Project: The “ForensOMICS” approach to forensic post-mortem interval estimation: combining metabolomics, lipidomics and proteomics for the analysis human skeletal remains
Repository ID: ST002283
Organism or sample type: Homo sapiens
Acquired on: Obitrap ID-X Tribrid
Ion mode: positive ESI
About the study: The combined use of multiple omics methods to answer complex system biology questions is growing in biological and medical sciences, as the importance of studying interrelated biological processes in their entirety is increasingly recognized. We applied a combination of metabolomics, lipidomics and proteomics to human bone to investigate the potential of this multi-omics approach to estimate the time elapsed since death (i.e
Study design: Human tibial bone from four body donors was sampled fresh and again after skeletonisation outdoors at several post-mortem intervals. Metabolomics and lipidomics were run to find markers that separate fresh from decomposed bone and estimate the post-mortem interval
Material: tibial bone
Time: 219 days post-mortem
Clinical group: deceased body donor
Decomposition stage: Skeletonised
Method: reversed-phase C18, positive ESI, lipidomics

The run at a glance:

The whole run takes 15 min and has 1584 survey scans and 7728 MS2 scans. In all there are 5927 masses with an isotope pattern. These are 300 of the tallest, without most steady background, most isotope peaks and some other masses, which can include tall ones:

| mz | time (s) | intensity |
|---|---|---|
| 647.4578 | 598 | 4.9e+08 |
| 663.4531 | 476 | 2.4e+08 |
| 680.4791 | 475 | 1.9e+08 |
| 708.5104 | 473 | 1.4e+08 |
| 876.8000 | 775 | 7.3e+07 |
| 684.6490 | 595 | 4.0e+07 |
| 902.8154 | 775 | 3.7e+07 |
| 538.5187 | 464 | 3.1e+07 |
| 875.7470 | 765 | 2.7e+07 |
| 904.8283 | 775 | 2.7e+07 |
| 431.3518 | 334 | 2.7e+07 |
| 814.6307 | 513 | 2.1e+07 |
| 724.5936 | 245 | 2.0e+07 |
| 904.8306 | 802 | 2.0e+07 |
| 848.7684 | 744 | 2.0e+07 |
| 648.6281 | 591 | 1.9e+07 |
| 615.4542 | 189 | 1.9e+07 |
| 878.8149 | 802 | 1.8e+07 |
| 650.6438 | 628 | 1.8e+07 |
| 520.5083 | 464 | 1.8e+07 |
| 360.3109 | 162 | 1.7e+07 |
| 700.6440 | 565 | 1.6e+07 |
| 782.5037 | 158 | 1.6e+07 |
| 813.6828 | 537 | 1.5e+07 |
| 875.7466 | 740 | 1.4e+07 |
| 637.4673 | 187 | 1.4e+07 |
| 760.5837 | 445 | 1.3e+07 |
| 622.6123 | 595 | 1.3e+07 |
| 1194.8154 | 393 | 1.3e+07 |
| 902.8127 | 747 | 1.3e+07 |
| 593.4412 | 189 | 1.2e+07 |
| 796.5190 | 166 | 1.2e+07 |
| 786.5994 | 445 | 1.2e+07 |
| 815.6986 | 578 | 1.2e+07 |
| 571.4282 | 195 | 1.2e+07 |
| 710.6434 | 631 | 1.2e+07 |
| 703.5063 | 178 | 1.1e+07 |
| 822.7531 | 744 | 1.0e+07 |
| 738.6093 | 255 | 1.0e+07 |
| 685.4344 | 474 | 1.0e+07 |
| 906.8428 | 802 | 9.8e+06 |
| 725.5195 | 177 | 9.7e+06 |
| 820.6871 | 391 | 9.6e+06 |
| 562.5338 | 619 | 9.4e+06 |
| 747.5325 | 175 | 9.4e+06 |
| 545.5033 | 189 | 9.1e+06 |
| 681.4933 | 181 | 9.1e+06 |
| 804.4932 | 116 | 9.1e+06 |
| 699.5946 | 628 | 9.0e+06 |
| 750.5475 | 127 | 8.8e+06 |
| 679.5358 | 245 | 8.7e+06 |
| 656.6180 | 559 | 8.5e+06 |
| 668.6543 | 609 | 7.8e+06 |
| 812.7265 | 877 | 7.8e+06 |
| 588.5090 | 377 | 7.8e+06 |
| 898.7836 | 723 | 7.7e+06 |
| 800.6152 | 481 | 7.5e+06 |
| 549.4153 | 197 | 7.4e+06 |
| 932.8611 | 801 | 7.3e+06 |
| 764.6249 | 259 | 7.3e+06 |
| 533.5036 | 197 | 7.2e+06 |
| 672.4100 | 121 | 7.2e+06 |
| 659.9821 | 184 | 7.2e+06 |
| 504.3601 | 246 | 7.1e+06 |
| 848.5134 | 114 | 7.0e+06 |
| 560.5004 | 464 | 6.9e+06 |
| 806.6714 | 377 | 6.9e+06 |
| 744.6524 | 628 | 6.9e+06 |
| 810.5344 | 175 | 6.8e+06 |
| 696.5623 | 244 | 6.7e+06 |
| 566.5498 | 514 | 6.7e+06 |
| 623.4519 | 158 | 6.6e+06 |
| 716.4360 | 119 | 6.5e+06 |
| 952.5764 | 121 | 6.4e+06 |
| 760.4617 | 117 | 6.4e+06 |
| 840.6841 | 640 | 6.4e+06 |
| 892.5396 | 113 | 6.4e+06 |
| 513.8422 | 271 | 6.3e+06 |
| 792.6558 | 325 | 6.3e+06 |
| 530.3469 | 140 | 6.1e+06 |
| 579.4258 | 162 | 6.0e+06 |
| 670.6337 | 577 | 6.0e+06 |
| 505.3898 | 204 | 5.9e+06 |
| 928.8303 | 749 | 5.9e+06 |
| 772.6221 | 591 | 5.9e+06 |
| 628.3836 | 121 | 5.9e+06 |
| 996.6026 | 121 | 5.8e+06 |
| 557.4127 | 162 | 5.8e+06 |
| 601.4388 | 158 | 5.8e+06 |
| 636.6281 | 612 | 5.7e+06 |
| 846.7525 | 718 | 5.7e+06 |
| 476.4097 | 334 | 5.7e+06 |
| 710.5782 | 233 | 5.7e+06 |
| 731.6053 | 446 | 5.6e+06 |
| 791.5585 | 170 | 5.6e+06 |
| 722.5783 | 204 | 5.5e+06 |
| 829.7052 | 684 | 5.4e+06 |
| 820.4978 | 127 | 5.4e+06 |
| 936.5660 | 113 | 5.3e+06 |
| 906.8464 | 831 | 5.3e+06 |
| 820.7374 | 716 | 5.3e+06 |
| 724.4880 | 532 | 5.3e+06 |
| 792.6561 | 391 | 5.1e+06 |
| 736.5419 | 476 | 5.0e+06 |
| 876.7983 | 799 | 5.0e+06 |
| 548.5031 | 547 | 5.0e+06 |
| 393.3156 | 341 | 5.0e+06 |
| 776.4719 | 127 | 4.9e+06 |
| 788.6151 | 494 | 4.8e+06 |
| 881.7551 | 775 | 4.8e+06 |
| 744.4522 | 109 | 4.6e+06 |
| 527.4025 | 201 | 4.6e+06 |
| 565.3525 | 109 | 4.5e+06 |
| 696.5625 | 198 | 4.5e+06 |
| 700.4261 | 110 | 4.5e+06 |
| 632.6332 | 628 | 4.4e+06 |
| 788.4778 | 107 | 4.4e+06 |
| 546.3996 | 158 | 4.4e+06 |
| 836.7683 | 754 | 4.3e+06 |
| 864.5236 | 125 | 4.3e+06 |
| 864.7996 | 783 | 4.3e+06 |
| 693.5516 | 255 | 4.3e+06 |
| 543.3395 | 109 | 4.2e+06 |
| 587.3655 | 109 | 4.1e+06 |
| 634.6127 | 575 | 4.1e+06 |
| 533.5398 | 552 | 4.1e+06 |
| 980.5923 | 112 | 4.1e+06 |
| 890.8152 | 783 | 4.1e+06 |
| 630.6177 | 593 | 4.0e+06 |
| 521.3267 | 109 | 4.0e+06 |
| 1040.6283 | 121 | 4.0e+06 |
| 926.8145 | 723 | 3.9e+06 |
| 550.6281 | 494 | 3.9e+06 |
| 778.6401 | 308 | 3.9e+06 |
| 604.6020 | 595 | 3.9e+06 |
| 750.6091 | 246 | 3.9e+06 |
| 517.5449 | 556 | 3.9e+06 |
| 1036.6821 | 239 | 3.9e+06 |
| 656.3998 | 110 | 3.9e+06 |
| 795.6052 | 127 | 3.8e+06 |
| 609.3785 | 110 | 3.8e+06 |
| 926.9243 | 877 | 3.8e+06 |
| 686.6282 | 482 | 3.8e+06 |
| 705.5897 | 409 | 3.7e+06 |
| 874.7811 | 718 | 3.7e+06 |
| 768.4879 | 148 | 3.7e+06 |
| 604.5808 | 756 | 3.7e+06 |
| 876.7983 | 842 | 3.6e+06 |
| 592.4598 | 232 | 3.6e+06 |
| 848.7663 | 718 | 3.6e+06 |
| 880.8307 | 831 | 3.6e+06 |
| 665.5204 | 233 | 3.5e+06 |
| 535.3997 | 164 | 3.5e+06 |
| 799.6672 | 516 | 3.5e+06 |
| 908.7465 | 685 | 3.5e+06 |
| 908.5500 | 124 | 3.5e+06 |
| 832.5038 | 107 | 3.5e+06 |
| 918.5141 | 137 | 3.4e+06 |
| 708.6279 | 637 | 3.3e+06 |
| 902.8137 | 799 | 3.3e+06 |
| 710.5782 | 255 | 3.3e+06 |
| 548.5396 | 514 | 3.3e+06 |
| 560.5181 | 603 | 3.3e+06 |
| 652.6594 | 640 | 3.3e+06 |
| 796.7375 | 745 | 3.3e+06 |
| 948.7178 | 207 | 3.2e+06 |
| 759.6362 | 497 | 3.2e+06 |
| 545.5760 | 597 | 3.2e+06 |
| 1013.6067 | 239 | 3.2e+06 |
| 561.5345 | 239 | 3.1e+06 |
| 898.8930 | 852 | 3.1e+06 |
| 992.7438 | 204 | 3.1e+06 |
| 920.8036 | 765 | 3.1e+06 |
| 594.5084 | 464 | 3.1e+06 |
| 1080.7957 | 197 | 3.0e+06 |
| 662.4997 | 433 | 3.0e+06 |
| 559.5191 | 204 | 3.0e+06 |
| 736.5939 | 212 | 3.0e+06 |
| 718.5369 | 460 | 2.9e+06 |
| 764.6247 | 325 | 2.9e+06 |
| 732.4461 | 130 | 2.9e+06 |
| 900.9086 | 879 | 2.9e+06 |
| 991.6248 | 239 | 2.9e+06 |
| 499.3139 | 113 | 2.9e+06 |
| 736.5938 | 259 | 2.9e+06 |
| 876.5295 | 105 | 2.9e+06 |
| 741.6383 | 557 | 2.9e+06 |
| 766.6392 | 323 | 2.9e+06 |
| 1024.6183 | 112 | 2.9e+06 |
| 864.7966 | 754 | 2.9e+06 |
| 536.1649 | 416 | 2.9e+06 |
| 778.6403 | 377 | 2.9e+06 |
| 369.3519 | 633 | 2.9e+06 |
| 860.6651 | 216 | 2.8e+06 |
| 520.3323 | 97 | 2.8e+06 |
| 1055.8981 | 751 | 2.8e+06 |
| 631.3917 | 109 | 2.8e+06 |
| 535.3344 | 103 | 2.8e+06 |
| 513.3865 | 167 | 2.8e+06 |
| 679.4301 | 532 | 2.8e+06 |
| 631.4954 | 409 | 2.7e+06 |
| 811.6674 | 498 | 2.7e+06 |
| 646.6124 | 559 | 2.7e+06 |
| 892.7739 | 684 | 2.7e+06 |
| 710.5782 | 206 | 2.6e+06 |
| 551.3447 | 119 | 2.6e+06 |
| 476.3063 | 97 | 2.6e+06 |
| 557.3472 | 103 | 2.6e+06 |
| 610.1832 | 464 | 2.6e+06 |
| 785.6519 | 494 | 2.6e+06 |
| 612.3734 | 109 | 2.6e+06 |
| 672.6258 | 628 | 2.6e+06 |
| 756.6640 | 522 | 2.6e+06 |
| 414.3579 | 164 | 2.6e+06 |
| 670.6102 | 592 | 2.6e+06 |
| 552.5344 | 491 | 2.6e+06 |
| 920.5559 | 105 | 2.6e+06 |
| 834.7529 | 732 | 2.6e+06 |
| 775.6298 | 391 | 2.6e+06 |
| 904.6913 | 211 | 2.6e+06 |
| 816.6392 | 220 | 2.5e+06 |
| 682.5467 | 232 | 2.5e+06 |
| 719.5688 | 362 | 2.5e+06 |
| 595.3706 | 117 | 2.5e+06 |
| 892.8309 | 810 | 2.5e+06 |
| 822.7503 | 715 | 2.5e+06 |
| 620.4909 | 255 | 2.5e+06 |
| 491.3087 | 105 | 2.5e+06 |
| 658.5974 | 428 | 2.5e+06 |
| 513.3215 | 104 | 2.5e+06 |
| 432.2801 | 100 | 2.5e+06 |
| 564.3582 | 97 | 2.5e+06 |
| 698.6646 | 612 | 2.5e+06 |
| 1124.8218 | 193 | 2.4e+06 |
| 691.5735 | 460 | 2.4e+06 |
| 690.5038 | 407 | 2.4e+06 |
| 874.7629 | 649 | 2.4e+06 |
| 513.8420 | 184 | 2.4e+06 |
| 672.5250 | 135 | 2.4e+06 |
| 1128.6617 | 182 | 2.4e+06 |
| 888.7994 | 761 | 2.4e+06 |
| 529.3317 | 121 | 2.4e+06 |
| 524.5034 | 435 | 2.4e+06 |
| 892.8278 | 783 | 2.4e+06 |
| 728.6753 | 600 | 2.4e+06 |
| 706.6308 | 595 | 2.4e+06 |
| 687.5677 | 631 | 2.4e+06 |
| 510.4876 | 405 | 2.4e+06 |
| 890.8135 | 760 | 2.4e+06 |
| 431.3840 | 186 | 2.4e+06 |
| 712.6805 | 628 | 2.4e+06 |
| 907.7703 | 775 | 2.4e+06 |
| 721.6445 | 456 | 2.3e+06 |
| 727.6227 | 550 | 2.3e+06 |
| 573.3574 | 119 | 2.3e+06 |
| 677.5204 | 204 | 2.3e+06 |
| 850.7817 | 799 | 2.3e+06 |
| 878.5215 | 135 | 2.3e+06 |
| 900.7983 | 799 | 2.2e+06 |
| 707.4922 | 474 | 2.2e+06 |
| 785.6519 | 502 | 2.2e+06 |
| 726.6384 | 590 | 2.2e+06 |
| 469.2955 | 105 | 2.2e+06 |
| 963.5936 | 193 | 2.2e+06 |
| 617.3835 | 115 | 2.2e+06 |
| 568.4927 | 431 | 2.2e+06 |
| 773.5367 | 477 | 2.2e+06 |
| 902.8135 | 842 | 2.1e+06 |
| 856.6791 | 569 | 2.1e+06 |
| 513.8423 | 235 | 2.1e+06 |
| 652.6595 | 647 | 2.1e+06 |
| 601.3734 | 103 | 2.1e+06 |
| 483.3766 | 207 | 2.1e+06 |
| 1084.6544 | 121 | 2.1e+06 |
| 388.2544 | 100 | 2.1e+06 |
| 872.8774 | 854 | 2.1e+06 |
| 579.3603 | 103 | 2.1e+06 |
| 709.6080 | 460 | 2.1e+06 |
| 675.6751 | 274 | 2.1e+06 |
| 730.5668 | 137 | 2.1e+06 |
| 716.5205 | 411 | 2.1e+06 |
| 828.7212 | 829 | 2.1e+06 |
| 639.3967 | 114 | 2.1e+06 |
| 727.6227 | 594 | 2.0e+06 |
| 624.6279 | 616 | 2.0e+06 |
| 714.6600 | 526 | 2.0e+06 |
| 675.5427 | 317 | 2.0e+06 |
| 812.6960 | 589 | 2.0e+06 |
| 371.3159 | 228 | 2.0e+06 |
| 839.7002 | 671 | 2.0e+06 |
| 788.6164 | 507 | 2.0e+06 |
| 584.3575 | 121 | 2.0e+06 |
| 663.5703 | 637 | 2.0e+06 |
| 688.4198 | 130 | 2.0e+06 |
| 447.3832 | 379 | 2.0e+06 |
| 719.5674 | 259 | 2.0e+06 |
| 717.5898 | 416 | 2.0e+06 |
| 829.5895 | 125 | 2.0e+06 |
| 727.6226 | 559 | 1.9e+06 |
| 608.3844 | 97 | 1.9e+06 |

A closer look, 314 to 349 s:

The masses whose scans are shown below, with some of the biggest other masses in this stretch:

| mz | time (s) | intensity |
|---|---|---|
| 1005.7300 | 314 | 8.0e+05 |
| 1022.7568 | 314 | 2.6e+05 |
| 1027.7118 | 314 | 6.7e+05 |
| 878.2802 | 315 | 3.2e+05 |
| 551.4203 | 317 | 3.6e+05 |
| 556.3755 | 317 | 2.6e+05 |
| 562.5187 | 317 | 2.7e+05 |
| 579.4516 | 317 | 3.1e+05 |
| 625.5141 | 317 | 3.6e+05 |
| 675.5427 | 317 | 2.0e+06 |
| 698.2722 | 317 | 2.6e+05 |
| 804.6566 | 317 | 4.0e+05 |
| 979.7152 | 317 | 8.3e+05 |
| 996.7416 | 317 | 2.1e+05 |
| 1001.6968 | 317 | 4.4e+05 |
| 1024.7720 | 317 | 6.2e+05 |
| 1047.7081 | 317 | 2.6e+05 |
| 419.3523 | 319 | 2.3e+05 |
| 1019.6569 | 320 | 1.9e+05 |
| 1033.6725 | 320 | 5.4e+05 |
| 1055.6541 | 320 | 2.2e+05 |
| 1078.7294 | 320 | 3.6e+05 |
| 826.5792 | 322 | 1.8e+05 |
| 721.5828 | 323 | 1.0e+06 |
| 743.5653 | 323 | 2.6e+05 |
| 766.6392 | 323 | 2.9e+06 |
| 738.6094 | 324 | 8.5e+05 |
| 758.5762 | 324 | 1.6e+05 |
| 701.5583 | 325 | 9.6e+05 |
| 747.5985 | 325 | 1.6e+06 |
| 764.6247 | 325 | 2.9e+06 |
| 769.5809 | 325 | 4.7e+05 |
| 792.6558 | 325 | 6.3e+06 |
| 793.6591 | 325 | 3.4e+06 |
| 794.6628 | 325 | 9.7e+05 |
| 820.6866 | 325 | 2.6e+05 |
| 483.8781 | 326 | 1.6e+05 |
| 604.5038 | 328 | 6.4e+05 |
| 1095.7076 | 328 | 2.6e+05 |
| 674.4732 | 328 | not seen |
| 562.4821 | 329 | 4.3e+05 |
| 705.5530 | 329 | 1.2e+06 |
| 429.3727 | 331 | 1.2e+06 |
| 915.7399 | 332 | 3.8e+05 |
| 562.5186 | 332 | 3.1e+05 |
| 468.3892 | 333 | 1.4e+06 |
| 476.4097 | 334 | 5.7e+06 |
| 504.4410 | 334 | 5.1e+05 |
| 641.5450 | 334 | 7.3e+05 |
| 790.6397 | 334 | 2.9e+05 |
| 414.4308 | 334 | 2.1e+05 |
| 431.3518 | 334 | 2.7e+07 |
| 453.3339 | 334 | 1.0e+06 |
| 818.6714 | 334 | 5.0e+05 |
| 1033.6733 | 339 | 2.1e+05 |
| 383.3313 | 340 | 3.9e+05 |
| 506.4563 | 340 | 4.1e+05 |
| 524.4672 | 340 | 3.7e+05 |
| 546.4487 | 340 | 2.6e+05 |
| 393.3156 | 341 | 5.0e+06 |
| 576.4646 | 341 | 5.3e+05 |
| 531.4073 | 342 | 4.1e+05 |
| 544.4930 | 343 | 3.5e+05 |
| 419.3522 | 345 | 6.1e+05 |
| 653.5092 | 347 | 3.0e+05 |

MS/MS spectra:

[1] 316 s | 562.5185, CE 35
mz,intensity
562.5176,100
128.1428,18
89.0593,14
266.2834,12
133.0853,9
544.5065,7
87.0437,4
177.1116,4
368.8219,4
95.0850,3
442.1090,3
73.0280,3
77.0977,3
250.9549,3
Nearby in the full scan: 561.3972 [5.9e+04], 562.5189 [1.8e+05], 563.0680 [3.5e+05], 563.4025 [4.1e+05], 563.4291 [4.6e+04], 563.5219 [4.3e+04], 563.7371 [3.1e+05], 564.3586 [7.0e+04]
The ion is C36H68NO3+. Estimated probability 0.93.
Peaks:
  73.0280 C3H5O2+
  87.0437 C4H7O2+
  95.0850 C7H11+
  128.1428 C8H18N+
  266.2834 C18H36N+
  544.5065 C36H66NO2+
  562.5176 C36H68NO3+ (precursor)

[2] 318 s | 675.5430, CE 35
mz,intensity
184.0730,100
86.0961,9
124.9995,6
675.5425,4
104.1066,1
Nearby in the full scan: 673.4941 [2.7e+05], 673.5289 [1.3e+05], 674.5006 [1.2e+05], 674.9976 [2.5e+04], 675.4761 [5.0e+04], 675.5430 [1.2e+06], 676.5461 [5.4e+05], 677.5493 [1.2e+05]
Ion C37H76N2O6P+, likely [M+H]+ of C37H75N2O6P; structure open. Estimated probability 0.96.
Peaks:
  86.0961 C5H12N+
  124.9995 C2H6O4P+
  184.0730 C5H15NO4P+
  675.5425 C37H76N2O6P+ (precursor)

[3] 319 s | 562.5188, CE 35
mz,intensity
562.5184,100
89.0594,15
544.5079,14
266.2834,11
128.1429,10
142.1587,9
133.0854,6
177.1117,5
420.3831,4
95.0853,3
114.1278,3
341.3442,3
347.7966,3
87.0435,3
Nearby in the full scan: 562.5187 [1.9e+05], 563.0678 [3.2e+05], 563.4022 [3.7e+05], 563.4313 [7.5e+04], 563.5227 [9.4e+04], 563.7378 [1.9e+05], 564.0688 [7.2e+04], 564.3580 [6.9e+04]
The ion is C36H68NO3+. Estimated probability 0.93.
Peaks:
  87.0435 C4H7O2+
  95.0853 C7H11+
  114.1278 C7H16N+
  128.1429 C8H18N+
  142.1587 C9H20N+
  266.2834 C18H36N+
  420.3831 C27H50NO2+
  544.5079 C36H66NO2+
  562.5184 C36H68NO3+ (precursor)

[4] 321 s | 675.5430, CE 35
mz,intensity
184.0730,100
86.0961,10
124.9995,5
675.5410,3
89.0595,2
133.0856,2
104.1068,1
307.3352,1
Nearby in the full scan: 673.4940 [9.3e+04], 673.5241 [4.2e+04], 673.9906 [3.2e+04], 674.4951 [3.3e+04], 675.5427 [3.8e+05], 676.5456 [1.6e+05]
SM 32:1;O2, C37H75N2O6P, [M+H]+; sphingomyelin by its class-specific fragments.
Peaks:
  86.0961 C5H12N+
  124.9995 C2H6O4P+
  184.0730 C5H15NO4P+
  675.5410 C37H76N2O6P+ (precursor)

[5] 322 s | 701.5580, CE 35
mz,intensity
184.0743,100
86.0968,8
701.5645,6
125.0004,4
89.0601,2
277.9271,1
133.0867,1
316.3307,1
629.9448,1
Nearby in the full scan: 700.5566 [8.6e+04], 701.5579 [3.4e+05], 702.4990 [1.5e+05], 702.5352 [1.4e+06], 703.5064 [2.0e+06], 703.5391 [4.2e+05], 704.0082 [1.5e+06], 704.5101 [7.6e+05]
Lipid SM 34:2;O2 (C39H77N2O6P, [M+H]+); chains and positions are not fixed. Estimated probability 0.96.
Peaks:
  86.0968 C5H12N+
  125.0004 C2H6O4P+
  701.5645 C39H78N2O6P+ (precursor)

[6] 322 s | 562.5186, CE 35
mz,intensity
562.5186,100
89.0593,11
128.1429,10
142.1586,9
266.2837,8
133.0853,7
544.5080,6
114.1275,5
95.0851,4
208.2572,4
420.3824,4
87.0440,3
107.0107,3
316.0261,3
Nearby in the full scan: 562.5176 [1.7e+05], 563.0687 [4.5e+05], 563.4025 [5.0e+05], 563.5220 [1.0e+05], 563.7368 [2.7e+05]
The ion is C36H68NO3+. Estimated probability 0.93.
Peaks:
  87.0440 C4H7O2+
  95.0851 C7H11+
  114.1275 C7H16N+
  128.1429 C8H18N+
  142.1586 C9H20N+
  266.2837 C18H36N+
  420.3824 C27H50NO2+
  544.5080 C36H66NO2+
  562.5186 C36H68NO3+ (precursor)

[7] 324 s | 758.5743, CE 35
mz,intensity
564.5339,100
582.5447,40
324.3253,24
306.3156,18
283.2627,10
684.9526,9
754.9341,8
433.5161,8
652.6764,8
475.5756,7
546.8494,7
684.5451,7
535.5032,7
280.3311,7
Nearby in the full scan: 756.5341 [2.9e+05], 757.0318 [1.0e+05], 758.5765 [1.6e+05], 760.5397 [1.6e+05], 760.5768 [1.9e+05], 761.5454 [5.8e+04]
Tentative formulas, best first: C40H81NNaO10+ 0.19; C42H80NO10+ 0.09.

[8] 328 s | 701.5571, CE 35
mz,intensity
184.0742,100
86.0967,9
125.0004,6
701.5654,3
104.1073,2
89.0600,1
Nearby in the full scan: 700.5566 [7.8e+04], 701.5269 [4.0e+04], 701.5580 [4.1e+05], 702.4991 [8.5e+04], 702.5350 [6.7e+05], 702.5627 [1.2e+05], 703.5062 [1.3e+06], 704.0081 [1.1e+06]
SM 34:2;O2, C39H77N2O6P, [M+H]+; sphingomyelin by its class-specific fragments.
Peaks:
  86.0967 C5H12N+
  125.0004 C2H6O4P+
  701.5654 C39H78N2O6P+ (precursor)

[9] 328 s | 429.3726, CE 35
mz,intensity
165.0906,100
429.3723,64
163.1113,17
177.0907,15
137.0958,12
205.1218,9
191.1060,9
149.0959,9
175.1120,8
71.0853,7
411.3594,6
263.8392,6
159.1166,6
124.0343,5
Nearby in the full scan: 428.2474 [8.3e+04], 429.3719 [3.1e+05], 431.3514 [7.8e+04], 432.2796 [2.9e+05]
The ion is C29H49O2+. Estimated probability 0.98.
Peaks:
  71.0853 C5H11+
  137.0958 C9H13O+
  149.0959 C10H13O+
  159.1166 C12H15+
  163.1113 C11H15O+
  165.0906 C10H13O2+
  175.1120 C12H15O+
  177.0907 C11H13O2+
  191.1060 C12H15O2+
  205.1218 C13H17O2+
  411.3594 C29H47O+
  429.3723 C29H49O2+ (precursor)

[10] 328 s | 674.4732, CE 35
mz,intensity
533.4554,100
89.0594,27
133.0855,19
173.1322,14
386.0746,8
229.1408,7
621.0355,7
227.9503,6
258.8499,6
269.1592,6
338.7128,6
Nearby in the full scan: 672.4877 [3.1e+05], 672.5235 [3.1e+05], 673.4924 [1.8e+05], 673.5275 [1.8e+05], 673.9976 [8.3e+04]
Fragments are those of a phosphatidylethanolamine. Mass fits PE 31:2, C36H68NO8P, as [M+H]+.
Peaks:
  173.1322 C13H17+
  533.4554 C34H61O4+

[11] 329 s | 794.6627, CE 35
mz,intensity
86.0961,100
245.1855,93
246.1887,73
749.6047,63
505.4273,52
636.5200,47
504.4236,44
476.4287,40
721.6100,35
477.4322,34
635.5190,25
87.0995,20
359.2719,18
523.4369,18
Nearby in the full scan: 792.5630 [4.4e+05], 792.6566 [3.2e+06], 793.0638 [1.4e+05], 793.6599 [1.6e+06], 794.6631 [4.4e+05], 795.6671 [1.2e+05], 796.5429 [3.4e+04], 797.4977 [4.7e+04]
Mass differences fit C2H7N to 749.6047. By mass alone: 86.0961 C5H12N+.

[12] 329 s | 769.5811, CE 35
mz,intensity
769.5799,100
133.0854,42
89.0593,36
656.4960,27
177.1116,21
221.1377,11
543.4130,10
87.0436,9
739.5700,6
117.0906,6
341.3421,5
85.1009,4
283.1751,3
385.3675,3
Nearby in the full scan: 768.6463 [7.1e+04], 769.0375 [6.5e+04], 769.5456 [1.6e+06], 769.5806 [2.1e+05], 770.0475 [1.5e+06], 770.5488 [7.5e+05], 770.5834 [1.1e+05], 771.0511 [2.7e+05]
By mass alone: 117.0906 C6H13O2+, 89.0593 C4H9O2+, 87.0436 C4H7O2+, 85.1009 C6H13+. The spectrum may be mixed.

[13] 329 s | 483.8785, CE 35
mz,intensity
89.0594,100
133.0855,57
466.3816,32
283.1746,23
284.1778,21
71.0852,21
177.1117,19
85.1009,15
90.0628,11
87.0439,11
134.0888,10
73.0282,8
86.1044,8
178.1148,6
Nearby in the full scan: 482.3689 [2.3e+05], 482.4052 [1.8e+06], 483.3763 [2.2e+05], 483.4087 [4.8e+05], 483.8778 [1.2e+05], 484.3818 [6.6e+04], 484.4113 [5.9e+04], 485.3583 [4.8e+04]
By mass alone: 89.0594 C4H9O2+, 87.0439 C4H7O2+, 85.1009 C6H13+, 73.0282 C3H5O2+, 71.0852 C5H11+. The spectrum may be mixed.

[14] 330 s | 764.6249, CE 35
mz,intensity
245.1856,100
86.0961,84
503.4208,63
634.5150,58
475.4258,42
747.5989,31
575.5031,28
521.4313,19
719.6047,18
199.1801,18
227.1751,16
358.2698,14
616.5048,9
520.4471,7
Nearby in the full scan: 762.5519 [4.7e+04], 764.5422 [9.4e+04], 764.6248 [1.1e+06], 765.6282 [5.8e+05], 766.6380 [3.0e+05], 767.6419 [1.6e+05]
Tentative composition C43H82N5O6+. Estimated probability 0.52.
Peaks:
  86.0961 C5H12N+
  199.1801 C11H23N2O+
  227.1751 C12H23N2O2+
  245.1856 C12H25N2O3+
  358.2698 C18H36N3O4+
  475.4258 C30H55N2O2+
  503.4208 C31H55N2O3+
  521.4313 C31H57N2O4+
  575.5031 C37H67O4+
  719.6047 C42H79N4O5+
  747.5989 C43H79N4O6+

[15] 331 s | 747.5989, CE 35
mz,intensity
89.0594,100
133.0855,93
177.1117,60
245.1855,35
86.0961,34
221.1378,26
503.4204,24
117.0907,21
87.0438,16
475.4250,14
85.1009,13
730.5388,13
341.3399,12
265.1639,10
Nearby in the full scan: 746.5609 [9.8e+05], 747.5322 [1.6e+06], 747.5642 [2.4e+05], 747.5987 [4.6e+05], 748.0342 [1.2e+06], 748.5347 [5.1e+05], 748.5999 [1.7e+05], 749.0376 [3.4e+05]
Comes out with scan 14, and together they fit one molecule, C43H78N4O6, as [M+NH4]+ there and [M+H]+ here. From this scan alone: By mass alone: 117.0907 C6H13O2+, 89.0594 C4H9O2+, 87.0438 C4H7O2+, 86.0961 C5H12N+, 85.1009 C6H13+. The spectrum may be mixed.

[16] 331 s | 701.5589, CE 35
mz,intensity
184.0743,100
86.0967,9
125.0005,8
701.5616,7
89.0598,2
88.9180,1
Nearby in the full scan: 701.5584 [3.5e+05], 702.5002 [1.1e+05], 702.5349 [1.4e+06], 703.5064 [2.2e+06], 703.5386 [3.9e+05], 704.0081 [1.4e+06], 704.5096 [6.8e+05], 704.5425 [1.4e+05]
Lipid SM 34:2;O2 (C39H77N2O6P, [M+H]+); chains and positions are not fixed. Estimated probability 0.97.
Peaks:
  86.0967 C5H12N+
  701.5616 C39H78N2O6P+ (precursor)

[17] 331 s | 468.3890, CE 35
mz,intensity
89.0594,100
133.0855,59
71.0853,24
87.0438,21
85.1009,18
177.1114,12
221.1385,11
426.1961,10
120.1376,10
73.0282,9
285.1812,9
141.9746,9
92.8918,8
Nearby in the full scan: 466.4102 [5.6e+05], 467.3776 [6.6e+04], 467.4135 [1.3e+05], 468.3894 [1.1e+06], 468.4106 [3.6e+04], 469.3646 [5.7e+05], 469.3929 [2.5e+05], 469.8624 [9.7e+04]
Ion C24H54NO7+, likely [M+NH4]+ of C24H50O7; structure open. Estimated probability 0.72. Class: Organooxygen compounds. A better scan would help confirm this.
Peaks:
  71.0853 C5H11+
  73.0282 C3H5O2+
  85.1009 C6H13+
  87.0438 C4H7O2+
Structure candidates for C24H50O7 [M+NH4]+, most likely first:
  Hexaethylene glycol monododecyl ether, CCCCCCCCCCCCOCCOCCOCCOCCOCCOCCO 10%
  CCCCCCCCCCC(C)OCCOCCOCCOCCOCCOCCO (in silico) 7%
  CC(C)CC(C)CC(CC(C)C)OCCOCCOCCOCCOCCOCCO 3%
  none of these 80%

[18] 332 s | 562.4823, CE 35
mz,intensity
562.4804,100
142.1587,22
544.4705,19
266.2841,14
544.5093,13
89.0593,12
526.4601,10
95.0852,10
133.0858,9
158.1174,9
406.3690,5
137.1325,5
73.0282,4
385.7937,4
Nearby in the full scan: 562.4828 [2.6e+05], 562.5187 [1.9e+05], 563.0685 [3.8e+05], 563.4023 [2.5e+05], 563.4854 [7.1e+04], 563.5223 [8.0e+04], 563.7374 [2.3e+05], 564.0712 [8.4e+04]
Ion C35H64NO4+, likely [M+H]+ of C35H63NO4; structure open. Estimated probability 0.73. The spectrum may be mixed.
Peaks:
  73.0282 C3H5O2+
  95.0852 C7H11+
  137.1325 C10H17+
  142.1587 C9H20N+
  158.1174 C8H16NO2+
  266.2841 C18H36N+
  526.4601 C35H60NO2+
  544.4705 C35H62NO3+
  562.4804 C35H64NO4+ (precursor)

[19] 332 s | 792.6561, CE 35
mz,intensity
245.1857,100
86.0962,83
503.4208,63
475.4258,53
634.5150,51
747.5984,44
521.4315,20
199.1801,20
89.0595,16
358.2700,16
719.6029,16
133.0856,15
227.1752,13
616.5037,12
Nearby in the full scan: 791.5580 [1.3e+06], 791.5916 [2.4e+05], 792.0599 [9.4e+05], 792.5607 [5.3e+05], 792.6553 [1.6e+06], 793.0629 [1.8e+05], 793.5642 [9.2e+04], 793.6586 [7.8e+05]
Mass differences fit C2H7N to 747.5984. By mass alone: 89.0595 C4H9O2+, 86.0962 C5H12N+. The spectrum may be mixed.

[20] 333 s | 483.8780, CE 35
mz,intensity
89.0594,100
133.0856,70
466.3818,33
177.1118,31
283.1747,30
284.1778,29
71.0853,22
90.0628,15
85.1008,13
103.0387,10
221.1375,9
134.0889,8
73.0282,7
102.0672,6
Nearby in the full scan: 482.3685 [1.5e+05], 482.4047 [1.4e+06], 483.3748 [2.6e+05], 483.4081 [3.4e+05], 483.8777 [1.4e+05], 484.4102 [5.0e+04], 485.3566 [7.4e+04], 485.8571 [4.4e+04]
By mass alone: 103.0387 C4H7O3+, 89.0594 C4H9O2+, 85.1008 C6H13+, 73.0282 C3H5O2+, 71.0853 C5H11+. The spectrum may be mixed.

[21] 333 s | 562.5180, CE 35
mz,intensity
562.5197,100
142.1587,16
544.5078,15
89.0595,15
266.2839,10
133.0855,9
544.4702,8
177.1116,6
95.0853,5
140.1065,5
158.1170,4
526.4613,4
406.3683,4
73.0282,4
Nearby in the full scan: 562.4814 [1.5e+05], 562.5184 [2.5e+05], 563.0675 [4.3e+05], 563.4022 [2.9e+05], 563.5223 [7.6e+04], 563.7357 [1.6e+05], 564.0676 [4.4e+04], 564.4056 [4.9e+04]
Tentatively the lipid Cer 36:3;O2 (C36H67NO3, [M+H]+). Estimated probability 0.60. The spectrum may be mixed.
Peaks:
  73.0282 C3H5O2+
  95.0853 C7H11+
  140.1065 C8H14NO+
  142.1587 C9H20N+
  158.1170 C8H16NO2+
  266.2839 C18H36N+
  406.3683 C26H48NO2+
  544.5078 C36H66NO2+
  562.5197 C36H68NO3+ (precursor)

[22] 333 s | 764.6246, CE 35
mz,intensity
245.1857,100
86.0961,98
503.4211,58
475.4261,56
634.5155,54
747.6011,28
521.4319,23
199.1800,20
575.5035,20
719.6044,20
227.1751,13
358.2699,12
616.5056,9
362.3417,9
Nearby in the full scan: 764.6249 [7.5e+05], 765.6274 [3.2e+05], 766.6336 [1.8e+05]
Tentative composition C43H82N5O6+. Estimated probability 0.52.
Peaks:
  86.0961 C5H12N+
  199.1800 C11H23N2O+
  227.1751 C12H23N2O2+
  245.1857 C12H25N2O3+
  358.2699 C18H36N3O4+
  362.3417 C24H44NO+
  475.4261 C30H55N2O2+
  503.4211 C31H55N2O3+
  575.5035 C37H67O4+
  719.6044 C42H79N4O5+

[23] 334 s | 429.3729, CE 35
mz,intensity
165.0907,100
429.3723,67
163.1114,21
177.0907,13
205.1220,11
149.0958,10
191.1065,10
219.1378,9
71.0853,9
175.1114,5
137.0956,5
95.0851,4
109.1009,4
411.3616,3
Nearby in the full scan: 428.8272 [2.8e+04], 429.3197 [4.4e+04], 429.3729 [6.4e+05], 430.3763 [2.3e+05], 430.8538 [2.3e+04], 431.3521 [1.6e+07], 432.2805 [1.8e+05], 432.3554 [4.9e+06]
The ion is C29H49O2+. Estimated probability 0.99.
Peaks:
  71.0853 C5H11+
  95.0851 C7H11+
  109.1009 C8H13+
  137.0956 C9H13O+
  149.0958 C10H13O+
  163.1114 C11H15O+
  165.0907 C10H13O2+
  175.1114 C12H15O+
  177.0907 C11H13O2+
  191.1065 C12H15O2+
  205.1220 C13H17O2+
  219.1378 C14H19O2+
  429.3723 C29H49O2+ (precursor)

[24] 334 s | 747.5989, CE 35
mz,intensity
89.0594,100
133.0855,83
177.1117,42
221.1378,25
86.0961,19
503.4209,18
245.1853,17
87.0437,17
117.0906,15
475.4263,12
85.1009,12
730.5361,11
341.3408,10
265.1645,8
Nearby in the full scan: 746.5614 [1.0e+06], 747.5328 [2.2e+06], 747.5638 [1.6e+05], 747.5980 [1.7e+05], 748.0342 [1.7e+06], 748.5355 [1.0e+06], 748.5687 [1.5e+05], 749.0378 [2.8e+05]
Comes out with scan 14, and together they fit one molecule, C43H78N4O6, as [M+NH4]+ there and [M+H]+ here. From this scan alone: By mass alone: 117.0906 C6H13O2+, 89.0594 C4H9O2+, 87.0437 C4H7O2+, 86.0961 C5H12N+, 85.1009 C6H13+. The spectrum may be mixed.

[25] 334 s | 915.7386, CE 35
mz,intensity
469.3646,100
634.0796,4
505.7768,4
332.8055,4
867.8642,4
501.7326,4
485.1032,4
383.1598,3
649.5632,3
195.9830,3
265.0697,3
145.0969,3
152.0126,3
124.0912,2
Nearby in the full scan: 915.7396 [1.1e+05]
Tentative composition C58H100NaO6+. Estimated probability 0.65.

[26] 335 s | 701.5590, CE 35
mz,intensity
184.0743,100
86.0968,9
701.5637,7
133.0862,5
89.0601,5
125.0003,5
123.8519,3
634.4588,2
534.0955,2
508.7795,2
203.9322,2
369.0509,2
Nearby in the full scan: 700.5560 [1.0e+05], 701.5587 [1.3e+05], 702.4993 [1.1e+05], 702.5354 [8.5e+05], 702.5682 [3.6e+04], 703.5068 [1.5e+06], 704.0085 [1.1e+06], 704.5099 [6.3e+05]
Lipid SM 34:2;O2 (C39H77N2O6P, [M+H]+); chains and positions are not fixed. Estimated probability 0.94.
Peaks:
  86.0968 C5H12N+
  125.0003 C2H6O4P+
  701.5637 C39H78N2O6P+ (precursor)

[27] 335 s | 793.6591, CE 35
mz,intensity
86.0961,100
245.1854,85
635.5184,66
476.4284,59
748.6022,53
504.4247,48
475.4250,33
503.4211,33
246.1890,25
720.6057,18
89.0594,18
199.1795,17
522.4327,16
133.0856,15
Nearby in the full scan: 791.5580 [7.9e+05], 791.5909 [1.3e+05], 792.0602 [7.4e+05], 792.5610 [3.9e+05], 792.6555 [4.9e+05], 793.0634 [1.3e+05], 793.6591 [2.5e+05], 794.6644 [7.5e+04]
Mass differences fit C2H7N to 748.6022. By mass alone: 89.0594 C4H9O2+, 86.0961 C5H12N+.

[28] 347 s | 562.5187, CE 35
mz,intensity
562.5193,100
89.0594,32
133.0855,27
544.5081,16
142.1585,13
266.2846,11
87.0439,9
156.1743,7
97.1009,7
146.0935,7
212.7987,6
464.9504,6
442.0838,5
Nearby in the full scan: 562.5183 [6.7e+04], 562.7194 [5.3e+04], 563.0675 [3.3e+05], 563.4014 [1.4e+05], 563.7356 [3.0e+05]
The ion is C36H68NO3+. A better scan would help confirm this. Estimated probability 0.91. The spectrum may be mixed.
Peaks:
  87.0439 C4H7O2+
  97.1009 C7H13+
  142.1585 C9H20N+
  156.1743 C10H22N+
  544.5081 C36H66NO2+
  562.5193 C36H68NO3+ (precursor)

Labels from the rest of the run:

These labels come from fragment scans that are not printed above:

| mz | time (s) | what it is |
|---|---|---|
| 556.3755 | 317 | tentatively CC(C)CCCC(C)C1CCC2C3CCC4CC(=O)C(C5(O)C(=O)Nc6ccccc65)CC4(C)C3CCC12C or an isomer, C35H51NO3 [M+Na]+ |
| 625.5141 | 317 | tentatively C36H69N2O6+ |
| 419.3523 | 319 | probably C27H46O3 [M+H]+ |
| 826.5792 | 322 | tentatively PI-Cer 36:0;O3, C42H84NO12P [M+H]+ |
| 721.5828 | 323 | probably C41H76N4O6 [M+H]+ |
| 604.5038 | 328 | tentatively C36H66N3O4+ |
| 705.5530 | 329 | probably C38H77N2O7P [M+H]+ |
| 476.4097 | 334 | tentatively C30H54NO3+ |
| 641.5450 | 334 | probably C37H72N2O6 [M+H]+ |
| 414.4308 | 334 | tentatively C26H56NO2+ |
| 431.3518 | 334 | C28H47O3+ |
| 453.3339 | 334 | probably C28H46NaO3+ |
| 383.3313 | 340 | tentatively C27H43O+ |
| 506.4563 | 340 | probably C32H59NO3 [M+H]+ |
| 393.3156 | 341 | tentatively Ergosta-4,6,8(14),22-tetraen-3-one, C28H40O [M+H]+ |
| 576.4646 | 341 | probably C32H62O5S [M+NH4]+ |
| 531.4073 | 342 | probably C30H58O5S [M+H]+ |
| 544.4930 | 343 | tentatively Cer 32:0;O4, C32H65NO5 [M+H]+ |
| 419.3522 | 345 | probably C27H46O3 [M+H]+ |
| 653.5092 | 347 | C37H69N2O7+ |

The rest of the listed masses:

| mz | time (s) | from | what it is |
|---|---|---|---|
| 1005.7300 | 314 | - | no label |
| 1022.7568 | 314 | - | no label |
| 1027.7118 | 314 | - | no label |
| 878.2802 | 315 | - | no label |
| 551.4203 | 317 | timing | probably [M+NH4]+ of the molecule that gives 556.3755 (C35H51NO3) |
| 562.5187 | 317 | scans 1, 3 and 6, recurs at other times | C36H68NO3+ (perhaps background, or a peak's tail) |
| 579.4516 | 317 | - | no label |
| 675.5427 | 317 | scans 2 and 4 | SM 32:1;O2, C37H75N2O6P [M+H]+ |
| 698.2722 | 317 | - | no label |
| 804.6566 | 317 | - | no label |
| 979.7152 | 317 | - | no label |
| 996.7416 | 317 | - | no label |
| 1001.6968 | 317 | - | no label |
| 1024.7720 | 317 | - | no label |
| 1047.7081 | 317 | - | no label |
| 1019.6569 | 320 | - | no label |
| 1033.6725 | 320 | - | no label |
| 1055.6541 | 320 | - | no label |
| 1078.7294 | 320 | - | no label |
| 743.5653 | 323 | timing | probably [M+Na]+ of the molecule that gives 721.5828 (C41H76N4O6) |
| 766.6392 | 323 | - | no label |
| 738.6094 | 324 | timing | probably [M+NH4]+ of the molecule that gives 721.5828 (C41H76N4O6) |
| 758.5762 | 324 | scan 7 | no label |
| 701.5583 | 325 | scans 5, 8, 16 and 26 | SM 34:2;O2, C39H77N2O6P [M+H]+ |
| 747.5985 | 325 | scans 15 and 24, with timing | probably [M+H]+ of the molecule that gives 764.6247 (tentatively C43H78N4O6) |
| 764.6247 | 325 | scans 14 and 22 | tentatively C43H82N5O6+, which with 747.5985 and 769.5809 fits [M+NH4]+ of C43H78N4O6 |
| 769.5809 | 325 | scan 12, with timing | probably [M+Na]+ of the molecule that gives 764.6247 (tentatively C43H78N4O6) |
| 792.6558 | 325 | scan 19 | no label |
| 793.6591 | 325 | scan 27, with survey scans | probably an isotope peak of 792.6558 |
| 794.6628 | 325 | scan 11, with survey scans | probably an isotope peak of 792.6558 |
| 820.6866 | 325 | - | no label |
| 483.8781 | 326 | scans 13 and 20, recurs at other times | no label (perhaps background, or a peak's tail) |
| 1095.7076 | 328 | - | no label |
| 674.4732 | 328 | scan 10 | PE 31:2, C36H68NO8P [M+H]+ (not in the survey scan, so doubtful) |
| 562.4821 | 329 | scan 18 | probably C35H63NO4 [M+H]+ (the spectrum may be mixed) |
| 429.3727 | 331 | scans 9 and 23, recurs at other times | C29H49O2+ (perhaps background, or a peak's tail) |
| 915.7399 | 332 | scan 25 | tentatively C58H100NaO6+ |
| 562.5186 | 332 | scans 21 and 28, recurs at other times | tentatively Cer 36:3;O2, C36H67NO3 [M+H]+ (the spectrum may be mixed) (perhaps background, or a peak's tail) |
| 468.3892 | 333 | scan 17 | probably C24H50O7 [M+NH4]+ |
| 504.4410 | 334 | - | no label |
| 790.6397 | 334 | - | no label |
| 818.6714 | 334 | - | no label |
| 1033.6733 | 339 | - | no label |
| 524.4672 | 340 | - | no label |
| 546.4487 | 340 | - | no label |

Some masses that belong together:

- At 317 s, 2 masses probably come from one molecule, tentatively CC(C)CCCC(C)C1CCC2C3CCC4CC(=O)C(C5(O)C(=O)Nc6ccccc65)CC4(C)C3CCC12C or an isomer (C35H51NO3): 556.3755 [M+Na]+ and 551.4203 [M+NH4]+.
- At 323 s, 3 masses probably come from one molecule, C41H76N4O6: 721.5828 [M+H]+, 743.5653 [M+Na]+ and 738.6094 [M+NH4]+.
- At 325 s, 3 masses probably come from one molecule, C43H78N4O6: 764.6247 [M+NH4]+, 747.5985 [M+H]+ and 769.5809 [M+Na]+.